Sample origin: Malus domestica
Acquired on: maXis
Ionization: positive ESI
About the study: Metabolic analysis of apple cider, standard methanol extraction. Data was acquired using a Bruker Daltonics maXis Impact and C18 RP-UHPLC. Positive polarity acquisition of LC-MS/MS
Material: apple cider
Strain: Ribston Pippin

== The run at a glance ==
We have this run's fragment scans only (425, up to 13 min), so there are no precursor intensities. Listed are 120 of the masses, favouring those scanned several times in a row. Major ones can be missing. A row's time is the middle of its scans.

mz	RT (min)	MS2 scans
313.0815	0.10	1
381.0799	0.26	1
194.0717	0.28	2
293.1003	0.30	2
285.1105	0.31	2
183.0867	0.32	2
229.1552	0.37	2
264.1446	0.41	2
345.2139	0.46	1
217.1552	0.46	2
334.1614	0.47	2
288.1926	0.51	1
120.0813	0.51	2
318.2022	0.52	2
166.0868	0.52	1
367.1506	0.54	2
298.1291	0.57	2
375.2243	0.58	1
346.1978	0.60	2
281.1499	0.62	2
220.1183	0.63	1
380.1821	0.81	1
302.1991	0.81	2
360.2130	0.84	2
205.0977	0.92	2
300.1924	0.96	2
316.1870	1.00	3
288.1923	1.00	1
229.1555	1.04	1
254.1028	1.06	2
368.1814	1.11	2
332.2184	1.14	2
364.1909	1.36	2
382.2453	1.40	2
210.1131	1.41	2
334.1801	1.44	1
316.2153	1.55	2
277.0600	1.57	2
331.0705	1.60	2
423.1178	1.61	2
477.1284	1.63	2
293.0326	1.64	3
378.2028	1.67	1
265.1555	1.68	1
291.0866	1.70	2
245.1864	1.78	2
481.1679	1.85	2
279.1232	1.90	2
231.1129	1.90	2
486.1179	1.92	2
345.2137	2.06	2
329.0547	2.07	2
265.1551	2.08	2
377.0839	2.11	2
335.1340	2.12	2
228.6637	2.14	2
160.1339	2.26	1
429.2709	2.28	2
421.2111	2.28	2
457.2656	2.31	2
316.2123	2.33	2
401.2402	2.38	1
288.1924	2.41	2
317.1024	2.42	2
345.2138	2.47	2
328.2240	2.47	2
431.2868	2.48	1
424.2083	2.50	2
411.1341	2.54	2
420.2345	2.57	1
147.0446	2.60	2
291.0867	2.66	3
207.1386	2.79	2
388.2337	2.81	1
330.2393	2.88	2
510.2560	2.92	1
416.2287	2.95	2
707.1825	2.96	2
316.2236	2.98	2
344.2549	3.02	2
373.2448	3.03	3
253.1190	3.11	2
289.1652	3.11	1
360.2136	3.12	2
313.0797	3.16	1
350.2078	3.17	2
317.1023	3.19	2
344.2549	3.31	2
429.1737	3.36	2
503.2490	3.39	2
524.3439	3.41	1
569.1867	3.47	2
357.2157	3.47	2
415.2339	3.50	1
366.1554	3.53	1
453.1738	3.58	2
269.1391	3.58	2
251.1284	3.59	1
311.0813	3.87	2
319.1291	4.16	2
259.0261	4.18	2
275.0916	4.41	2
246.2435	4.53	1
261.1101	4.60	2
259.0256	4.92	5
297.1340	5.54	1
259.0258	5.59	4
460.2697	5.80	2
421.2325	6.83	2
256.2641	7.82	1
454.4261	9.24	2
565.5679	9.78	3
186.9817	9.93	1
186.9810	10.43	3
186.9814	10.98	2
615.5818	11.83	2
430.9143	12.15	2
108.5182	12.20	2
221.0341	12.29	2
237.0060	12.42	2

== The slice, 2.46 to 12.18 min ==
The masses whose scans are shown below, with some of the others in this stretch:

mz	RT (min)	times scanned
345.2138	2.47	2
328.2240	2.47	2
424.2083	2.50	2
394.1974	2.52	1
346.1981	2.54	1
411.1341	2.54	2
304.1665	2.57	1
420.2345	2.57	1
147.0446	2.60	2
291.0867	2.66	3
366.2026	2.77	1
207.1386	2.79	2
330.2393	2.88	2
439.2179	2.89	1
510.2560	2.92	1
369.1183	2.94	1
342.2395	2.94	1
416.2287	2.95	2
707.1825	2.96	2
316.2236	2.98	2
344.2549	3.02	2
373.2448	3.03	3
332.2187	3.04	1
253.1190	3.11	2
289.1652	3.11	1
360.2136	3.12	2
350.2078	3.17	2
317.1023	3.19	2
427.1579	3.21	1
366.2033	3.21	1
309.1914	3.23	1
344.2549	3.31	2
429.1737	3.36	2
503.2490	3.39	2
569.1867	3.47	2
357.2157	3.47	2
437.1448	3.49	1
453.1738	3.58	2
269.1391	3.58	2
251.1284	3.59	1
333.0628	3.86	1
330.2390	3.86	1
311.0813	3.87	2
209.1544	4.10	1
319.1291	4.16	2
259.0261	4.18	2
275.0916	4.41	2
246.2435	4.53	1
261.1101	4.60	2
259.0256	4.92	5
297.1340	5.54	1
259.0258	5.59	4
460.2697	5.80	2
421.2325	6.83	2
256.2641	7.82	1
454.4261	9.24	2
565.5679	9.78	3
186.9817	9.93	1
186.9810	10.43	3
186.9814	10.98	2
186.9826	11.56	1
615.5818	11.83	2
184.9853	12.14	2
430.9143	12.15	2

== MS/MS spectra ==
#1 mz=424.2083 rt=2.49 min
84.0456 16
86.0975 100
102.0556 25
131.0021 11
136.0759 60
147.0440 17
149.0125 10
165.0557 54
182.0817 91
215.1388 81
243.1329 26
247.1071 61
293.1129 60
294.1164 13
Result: [M+H]+ of C20H29N3O7; a weak lead is Ile-Glu-Tyr, CCC(C)C(N)C(=O)NC(CCC(=O)O)C(=O)NC(Cc1ccc(O)cc1)C(=O)O or something close to it.
Ranked candidates for C20H29N3O7 [M+H]+:
  Ile-Glu-Tyr, CCC(C)C(N)C(=O)NC(CCC(=O)O)C(=O)NC(Cc1ccc(O)cc1)C(=O)O: 0.19
  Leu-Glu-Tyr, CC(C)CC(N)C(=O)NC(CCC(=O)O)C(=O)NC(Cc1ccc(O)cc1)C(=O)O: 0.06
  other: 0.75
Fragment ions:
  84.0456 C4H6NO+
  86.0975 C5H12N+
  102.0556 C4H8NO2+
  136.0759 C8H10NO+
  147.0440 C9H7O2+
  165.0557 C9H9O3+
  182.0817 C9H12NO3+
  215.1388 C10H19N2O3+
  293.1129 C14H17N2O5+

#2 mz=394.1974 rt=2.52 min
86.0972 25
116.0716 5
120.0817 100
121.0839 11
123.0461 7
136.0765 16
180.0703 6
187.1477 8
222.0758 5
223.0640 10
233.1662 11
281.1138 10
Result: C19H28N3O6+; most likely C19H27N3O6 as [M+H]+. No structure assigned.
Ranked candidates for C19H27N3O6 [M+H]+:
  Leu-Phe-Asp, CC(C)CC(N)C(=O)NC(Cc1ccccc1)C(=O)NC(CC(=O)O)C(=O)O: 0.18
  Ile-Phe-Asp, CCC(C)C(N)C(=O)NC(Cc1ccccc1)C(=O)NC(CC(=O)O)C(=O)O: 0.05
  other: 0.77
Fragment ions:
  86.0972 C5H12N+
  116.0716 C5H10NO2+
  120.0817 C8H10N+
  136.0765 C8H10NO+
  222.0758 C11H12NO4+
  233.1662 C14H21N2O+
  281.1138 C13H17N2O5+

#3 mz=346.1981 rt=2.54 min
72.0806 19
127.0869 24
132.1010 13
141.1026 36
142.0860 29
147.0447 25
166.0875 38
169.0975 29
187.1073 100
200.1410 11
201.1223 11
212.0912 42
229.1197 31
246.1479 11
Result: C15H28N3O6+; most likely C15H27N3O6 as [M+H]+. No structure assigned.
Fragment ions:
  72.0806 C4H10N+
  127.0869 C6H11N2O+
  141.1026 C7H13N2O+
  142.0860 C7H12NO2+
  147.0447 C9H7O2+
  166.0875 C9H12NO2+
  169.0975 C8H13N2O2+
  187.1073 C8H15N2O3+
  200.1410 C9H18N3O2+
  229.1197 C10H17N2O4+

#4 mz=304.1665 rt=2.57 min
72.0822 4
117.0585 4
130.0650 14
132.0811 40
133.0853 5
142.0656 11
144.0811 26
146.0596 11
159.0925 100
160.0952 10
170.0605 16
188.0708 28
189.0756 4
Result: Likely tryptophylvaline, CC(C)C(NC(=O)C(N)Cc1c[nH]c2ccccc12)C(=O)O or a close isomer (C16H21N3O3, [M+H]+).
Fragment ions:
  130.0650 C9H8N+
  132.0811 C9H10N+
  142.0656 C10H8N+
  144.0811 C10H10N+
  146.0596 C9H8NO+
  159.0925 C10H11N2+
  170.0605 C11H8NO+
  188.0708 C11H10NO2+

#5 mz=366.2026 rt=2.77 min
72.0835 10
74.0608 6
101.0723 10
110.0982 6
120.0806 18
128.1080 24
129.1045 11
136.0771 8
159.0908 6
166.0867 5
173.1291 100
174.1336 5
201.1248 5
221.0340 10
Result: [M+H]+ of C18H27N3O5; a weak lead is Thr-Val-Phe, CC(C)C(NC(=O)C(N)C(C)O)C(=O)NC(Cc1ccccc1)C(=O)O or something close to it. Class: Polypeptides.
Fragment ions:
  74.0608 C3H8NO+
  101.0723 C4H9N2O+
  120.0806 C8H10N+
  128.1080 C7H14NO+
  136.0771 C8H10NO+
  166.0867 C9H12NO2+
  173.1291 C8H17N2O2+
  201.1248 C9H17N2O3+

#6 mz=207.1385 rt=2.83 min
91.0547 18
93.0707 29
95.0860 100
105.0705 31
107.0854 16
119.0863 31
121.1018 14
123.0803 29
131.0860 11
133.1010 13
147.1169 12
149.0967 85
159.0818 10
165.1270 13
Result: Composition C13H19O2+; not identified further.
Fragment ions:
  91.0547 C7H7+
  93.0707 C7H9+
  95.0860 C7H11+
  105.0705 C8H9+
  107.0854 C8H11+
  119.0863 C9H11+ (loss of C4H8O2)
  121.1018 C9H13+ (loss of C4H6O2)
  123.0803 C8H11O+ (loss of C5H8O)
  131.0860 C10H11+ (loss of C3H8O2)
  133.1010 C10H13+ (loss of C3H6O2)
  147.1169 C11H15+ (loss of C2H4O2)
  149.0967 C10H13O+ (loss of C3H6O)
  159.0818 C11H11O+
  165.1270 C11H17O+ (loss of C2H2O)

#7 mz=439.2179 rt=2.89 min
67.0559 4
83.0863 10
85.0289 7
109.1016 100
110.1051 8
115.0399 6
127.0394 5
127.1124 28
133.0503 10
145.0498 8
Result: C19H35O11+; most likely C19H34O11 as [M+H]+. No structure assigned. Class: Fatty Acyls.
Fragment ions:
  83.0863 C6H11+
  85.0289 C4H5O2+
  109.1016 C8H13+
  115.0399 C5H7O3+
  127.0394 C6H7O3+
  127.1124 C8H15O+
  133.0503 C5H9O4+
  145.0498 C6H9O4+

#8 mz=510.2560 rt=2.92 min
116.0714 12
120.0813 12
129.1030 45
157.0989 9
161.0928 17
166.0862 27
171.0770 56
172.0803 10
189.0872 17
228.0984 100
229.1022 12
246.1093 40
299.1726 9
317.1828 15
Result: C23H36N5O8+; most likely C23H35N5O8 as [M+H]+. No structure assigned.
Ranked candidates for C23H35N5O8 [M+H]+:
  CC(C)C(NC(=O)CNC(=O)C(NC(=O)C(N)CO)C(C)O)C(=O)NC(Cc1ccccc1)C(=O)O (in silico): 0.15
  other: 0.85
Fragment ions:
  116.0714 C5H10NO2+
  120.0813 C8H10N+
  129.1030 C6H13N2O+
  161.0928 C6H13N2O3+
  166.0862 C9H12NO2+
  171.0770 C7H11N2O3+
  189.0872 C7H13N2O4+
  228.0984 C9H14N3O4+
  246.1093 C9H16N3O5+
  317.1828 C13H25N4O5+

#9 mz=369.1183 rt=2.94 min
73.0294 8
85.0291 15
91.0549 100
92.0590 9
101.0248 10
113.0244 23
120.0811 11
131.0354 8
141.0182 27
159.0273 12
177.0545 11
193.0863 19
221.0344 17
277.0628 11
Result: Neutral losses: C6H8O6 to 193.0863. By mass alone: 120.0811 C8H10N+, 113.0244 C5H5O3+, 91.0549 C7H7+, 85.0291 C4H5O2+, 73.0294 C3H5O2+.

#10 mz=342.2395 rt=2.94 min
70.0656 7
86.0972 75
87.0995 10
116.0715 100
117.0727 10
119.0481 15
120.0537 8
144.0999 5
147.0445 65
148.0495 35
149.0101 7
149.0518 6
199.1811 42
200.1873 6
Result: [M+H]+ of C17H31N3O4; a weak lead is Ile-Ile-Pro, CCC(C)C(N)C(=O)NC(C(=O)N1CCCC1C(=O)O)C(C)CC or something close to it.
Ranked candidates for C17H31N3O4 [M+H]+:
  Ile-Ile-Pro, CCC(C)C(N)C(=O)NC(C(=O)N1CCCC1C(=O)O)C(C)CC: 0.10
  Ile-Leu-Pro, CCC(C)C(N)C(=O)NC(CC(C)C)C(=O)N1CCCC1C(=O)O: 0.03
  other: 0.87
Fragment ions:
  70.0656 C4H8N+
  86.0972 C5H12N+
  116.0715 C5H10NO2+
  119.0481 C6H5N3+•
  147.0445 C9H7O2+
  199.1811 C11H23N2O+

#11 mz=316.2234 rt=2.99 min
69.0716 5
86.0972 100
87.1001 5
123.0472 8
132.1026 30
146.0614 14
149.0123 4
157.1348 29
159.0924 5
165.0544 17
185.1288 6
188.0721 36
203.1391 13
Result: C15H30N3O4+; most likely C15H29N3O4 as [M+H]+. No structure assigned.
Ranked candidates for C15H29N3O4 [M+H]+:
  Leu-Ala-Leu, CC(C)CC(N)C(=O)NC(C)C(=O)NC(CC(C)C)C(=O)O: 0.13
  Leu-Ala-Ile, CCC(C)C(NC(=O)C(C)NC(=O)C(N)CC(C)C)C(=O)O: 0.04
  Ile-Ala-Leu, CCC(C)C(N)C(=O)NC(C)C(=O)NC(CC(C)C)C(=O)O: 0.04
  Ile-Ala-Ile, CCC(C)C(N)C(=O)NC(C)C(=O)NC(C(=O)O)C(C)CC: 0.03
  other: 0.76
Fragment ions:
  86.0972 C5H12N+
  132.1026 C6H14NO2+
  146.0614 C9H8NO+
  157.1348 C8H17N2O+
  159.0924 C10H11N2+
  165.0544 C9H9O3+
  185.1288 C9H17N2O2+
  203.1391 C9H19N2O3+

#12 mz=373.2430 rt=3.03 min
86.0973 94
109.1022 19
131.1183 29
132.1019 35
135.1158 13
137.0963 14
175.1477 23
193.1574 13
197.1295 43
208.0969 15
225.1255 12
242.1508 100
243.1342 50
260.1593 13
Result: C17H33N4O5+; most likely C17H32N4O5 as [M+H]+. No structure assigned.
Fragment ions:
  86.0973 C5H12N+
  109.1022 C8H13+
  131.1183 C6H15N2O+
  132.1019 C6H14NO2+
  137.0963 C9H13O+
  175.1477 C13H19+
  193.1574 C11H19N3+•
  197.1295 C10H17N2O2+
  225.1255 C11H17N2O3+
  242.1508 C11H20N3O3+
  243.1342 C11H19N2O4+

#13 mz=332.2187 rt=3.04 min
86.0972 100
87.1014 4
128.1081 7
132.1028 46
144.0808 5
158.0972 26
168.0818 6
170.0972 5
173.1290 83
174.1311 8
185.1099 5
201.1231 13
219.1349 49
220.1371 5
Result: C15H30N3O5+; most likely C15H29N3O5 as [M+H]+. No structure assigned.
Ranked candidates for C15H29N3O5 [M+H]+:
  Ile-Ser-Ile, CCC(C)C(N)C(=O)NC(CO)C(=O)NC(C(=O)O)C(C)CC: 0.11
  Leu-Ser-Leu, CC(C)CC(N)C(=O)NC(CO)C(=O)NC(CC(C)C)C(=O)O: 0.06
  Ile-Ser-Leu, CCC(C)C(N)C(=O)NC(CO)C(=O)NC(CC(C)C)C(=O)O: 0.04
  Leu-Ser-Ile, CCC(C)C(NC(=O)C(CO)NC(=O)C(N)CC(C)C)C(=O)O: 0.04
  other: 0.75
Fragment ions:
  86.0972 C5H12N+
  128.1081 C7H14NO+
  132.1028 C6H14NO2+
  144.0808 C10H10N+
  158.0972 C11H12N+
  168.0818 C12H10N+
  170.0972 C12H12N+
  173.1290 C8H17N2O2+
  201.1231 C9H17N2O3+
  219.1349 C9H19N2O4+

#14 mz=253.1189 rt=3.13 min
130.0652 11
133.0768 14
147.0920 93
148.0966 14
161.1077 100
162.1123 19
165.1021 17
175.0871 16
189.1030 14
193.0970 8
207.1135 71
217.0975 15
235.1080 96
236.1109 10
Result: C12H17N2O4+; most likely C12H16N2O4 as [M+H]+. No structure assigned. Class: Diazines.
Ranked candidates for C12H16N2O4 [M+H]+:
  3-ethyl-2,5-pyrazinedipropanoic acid, CCc1nc(CCC(=O)O)cnc1CCC(=O)O: 0.43
  Cc1nc(CCC(=O)O)c(C)nc1CCC(=O)O: 0.11
  O=C(O)CCCc1cnc(CCCC(=O)O)cn1 (in silico): 0.03
  other: 0.43
Fragment ions:
  130.0652 C9H8N+
  133.0768 C8H9N2+
  147.0920 C9H11N2+
  161.1077 C10H13N2+ (loss of C2H4O4)
  165.1021 C9H13N2O+ (loss of C3H4O3)
  175.0871 C10H11N2O+ (loss of C2H6O3)
  189.1030 C11H13N2O+ (loss of CH2O2 + H2O)
  193.0970 C10H13N2O2+ (loss of C2H4O2)
  207.1135 C11H15N2O2+ (loss of CH2O2)
  217.0975 C12H13N2O2+ (loss of 2 H2O)
  235.1080 C12H15N2O3+ (loss of H2O)

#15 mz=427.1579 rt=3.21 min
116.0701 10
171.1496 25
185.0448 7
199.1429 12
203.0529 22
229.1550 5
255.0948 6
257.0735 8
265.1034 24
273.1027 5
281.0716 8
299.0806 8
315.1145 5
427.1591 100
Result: Best ion formula, uncertain: C18H28NaO10+. A better scan would help confirm this.

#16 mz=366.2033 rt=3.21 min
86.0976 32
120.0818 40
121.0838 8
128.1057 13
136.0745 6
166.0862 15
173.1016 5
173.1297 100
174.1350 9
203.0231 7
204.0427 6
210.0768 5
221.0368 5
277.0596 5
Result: [M+H]+ of C18H27N3O5; a weak lead is Ser-Leu-Phe, CC(C)CC(NC(=O)C(N)CO)C(=O)NC(Cc1ccccc1)C(=O)O or something close to it. Class: Polypeptides.
Ranked candidates for C18H27N3O5 [M+H]+:
  Ser-Leu-Phe, CC(C)CC(NC(=O)C(N)CO)C(=O)NC(Cc1ccccc1)C(=O)O: 0.25
  Ser-Ile-Phe, CCC(C)C(NC(=O)C(N)CO)C(=O)NC(Cc1ccccc1)C(=O)O: 0.07
  other: 0.68
Fragment ions:
  86.0976 C5H12N+
  120.0818 C8H10N+
  166.0862 C9H12NO2+
  173.1297 C8H17N2O2+
  210.0768 C10H12NO4+

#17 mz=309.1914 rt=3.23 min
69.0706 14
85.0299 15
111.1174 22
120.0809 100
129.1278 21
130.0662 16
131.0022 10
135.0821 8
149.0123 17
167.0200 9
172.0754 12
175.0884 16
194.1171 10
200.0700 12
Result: Neutral losses: C6H12O6 to 129.1278. By mass alone: 130.0662 C9H8N+, 120.0809 C8H10N+, 111.1174 C8H15+, 69.0706 C5H9+.

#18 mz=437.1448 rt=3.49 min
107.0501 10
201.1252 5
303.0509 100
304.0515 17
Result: [M+H]+ of C21H24O10; a weak lead is Phloridzin, O=C(CCc1ccc(O)cc1)c1c(O)cc(O)cc1OC1OC(CO)C(O)C(O)C1O or something close to it. A better scan would help confirm this.
Fragment ions:
  107.0501 C7H7O+
  303.0509 C15H11O7+

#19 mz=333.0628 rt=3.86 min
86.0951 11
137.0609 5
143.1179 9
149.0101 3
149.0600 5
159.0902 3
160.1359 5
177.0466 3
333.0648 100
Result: Composition C12H14N4NaO4S+; not identified further. This ion alone may not settle the call.

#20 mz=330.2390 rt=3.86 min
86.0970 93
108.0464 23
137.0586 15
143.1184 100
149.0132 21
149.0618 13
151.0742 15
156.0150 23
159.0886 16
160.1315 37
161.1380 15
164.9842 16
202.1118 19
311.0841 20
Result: Best ion formula, uncertain: C16H32N3O4+.
Ranked candidates for C16H31N3O4 [M+H]+:
  CCCCC(CN(O)C=O)C(=O)NC(C(=O)N(C)C)C(C)(C)C: 0.10
  other: 0.90
Fragment ions:
  86.0970 C5H12N+
  137.0586 C6H7N3O+•
  143.1184 C7H15N2O+
  151.0742 C7H9N3O+•

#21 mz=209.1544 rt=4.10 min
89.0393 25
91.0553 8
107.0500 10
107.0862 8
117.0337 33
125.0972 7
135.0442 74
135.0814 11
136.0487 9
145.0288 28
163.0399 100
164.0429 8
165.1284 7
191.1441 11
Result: C13H21O2+; most likely C13H20O2 as [M+H]+. No structure assigned. Some main peaks are unassigned, so the spectrum may be mixed.

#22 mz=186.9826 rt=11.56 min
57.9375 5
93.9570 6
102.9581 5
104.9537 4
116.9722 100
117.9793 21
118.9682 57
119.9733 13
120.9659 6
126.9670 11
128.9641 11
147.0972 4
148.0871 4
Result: Likely inorganic or metal-containing ion.

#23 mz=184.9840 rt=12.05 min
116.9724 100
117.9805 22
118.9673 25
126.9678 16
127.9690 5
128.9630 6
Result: Likely inorganic or metal-containing ion.

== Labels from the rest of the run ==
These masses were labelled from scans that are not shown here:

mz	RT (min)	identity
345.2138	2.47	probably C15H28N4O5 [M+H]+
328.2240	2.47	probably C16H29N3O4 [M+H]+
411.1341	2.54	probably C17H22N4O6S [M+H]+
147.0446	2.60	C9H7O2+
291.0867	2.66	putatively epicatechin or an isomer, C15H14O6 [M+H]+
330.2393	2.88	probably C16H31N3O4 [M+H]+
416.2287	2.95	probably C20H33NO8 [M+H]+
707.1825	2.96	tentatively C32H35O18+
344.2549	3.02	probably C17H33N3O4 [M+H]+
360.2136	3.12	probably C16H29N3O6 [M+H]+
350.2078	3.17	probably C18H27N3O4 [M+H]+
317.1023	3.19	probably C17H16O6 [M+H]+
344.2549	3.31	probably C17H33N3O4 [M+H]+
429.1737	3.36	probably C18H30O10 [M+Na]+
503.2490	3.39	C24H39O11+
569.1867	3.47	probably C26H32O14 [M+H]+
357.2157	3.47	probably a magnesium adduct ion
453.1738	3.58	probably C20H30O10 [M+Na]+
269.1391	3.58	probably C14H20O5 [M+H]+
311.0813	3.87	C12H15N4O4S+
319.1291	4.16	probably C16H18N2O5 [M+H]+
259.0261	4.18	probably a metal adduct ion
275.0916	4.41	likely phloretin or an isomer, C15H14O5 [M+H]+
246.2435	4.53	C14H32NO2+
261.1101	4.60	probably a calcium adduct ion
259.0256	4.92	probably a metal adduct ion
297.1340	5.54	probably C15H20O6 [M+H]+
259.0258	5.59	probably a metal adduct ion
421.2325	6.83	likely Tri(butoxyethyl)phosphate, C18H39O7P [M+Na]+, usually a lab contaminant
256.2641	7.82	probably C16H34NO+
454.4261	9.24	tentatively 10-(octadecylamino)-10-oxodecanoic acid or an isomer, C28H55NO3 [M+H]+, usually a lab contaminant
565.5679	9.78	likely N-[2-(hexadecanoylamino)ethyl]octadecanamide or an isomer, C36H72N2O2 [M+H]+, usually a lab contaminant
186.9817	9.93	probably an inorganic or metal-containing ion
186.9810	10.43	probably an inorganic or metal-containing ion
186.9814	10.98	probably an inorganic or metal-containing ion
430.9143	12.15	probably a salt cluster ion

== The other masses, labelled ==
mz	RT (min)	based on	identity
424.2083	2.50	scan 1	tentatively Ile-Glu-Tyr or an isomer, C20H29N3O7 [M+H]+
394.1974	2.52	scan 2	probably C19H27N3O6 [M+H]+
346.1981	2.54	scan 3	probably C15H27N3O6 [M+H]+
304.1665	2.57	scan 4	likely tryptophylvaline or an isomer, C16H21N3O3 [M+H]+
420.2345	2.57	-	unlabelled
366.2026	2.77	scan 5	tentatively Thr-Val-Phe or an isomer, C18H27N3O5 [M+H]+
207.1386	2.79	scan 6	C13H19O2+
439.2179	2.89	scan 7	probably C19H34O11 [M+H]+
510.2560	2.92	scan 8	probably C23H35N5O8 [M+H]+
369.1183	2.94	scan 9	unlabelled
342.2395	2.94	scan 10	tentatively Ile-Ile-Pro or an isomer, C17H31N3O4 [M+H]+
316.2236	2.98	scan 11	probably C15H29N3O4 [M+H]+
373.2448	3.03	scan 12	probably C17H32N4O5 [M+H]+
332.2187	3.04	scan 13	probably C15H29N3O5 [M+H]+
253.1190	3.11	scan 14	probably C12H16N2O4 [M+H]+
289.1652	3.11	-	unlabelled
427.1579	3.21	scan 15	tentatively C18H28NaO10+
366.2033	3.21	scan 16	tentatively Ser-Leu-Phe or an isomer, C18H27N3O5 [M+H]+
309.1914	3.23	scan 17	unlabelled
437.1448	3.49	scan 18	tentatively Phloridzin or an isomer, C21H24O10 [M+H]+
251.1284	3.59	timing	probably [M+H-H2O]+ of the molecule that gives 269.1391 (C14H20O5)
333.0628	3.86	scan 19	probably C12H14N4NaO4S+
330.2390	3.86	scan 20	tentatively C16H32N3O4+
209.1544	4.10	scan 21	probably C13H20O2 [M+H]+ (the spectrum may be mixed)
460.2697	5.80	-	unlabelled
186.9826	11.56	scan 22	probably an inorganic or metal-containing ion
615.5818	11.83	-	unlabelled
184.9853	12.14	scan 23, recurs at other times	probably an inorganic or metal-containing ion (perhaps background, or a peak's tail)

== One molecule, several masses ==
- At 3.58 min, 2 masses probably come from one molecule, C14H20O5: 269.1391 [M+H]+ and 251.1284 [M+H-H2O]+.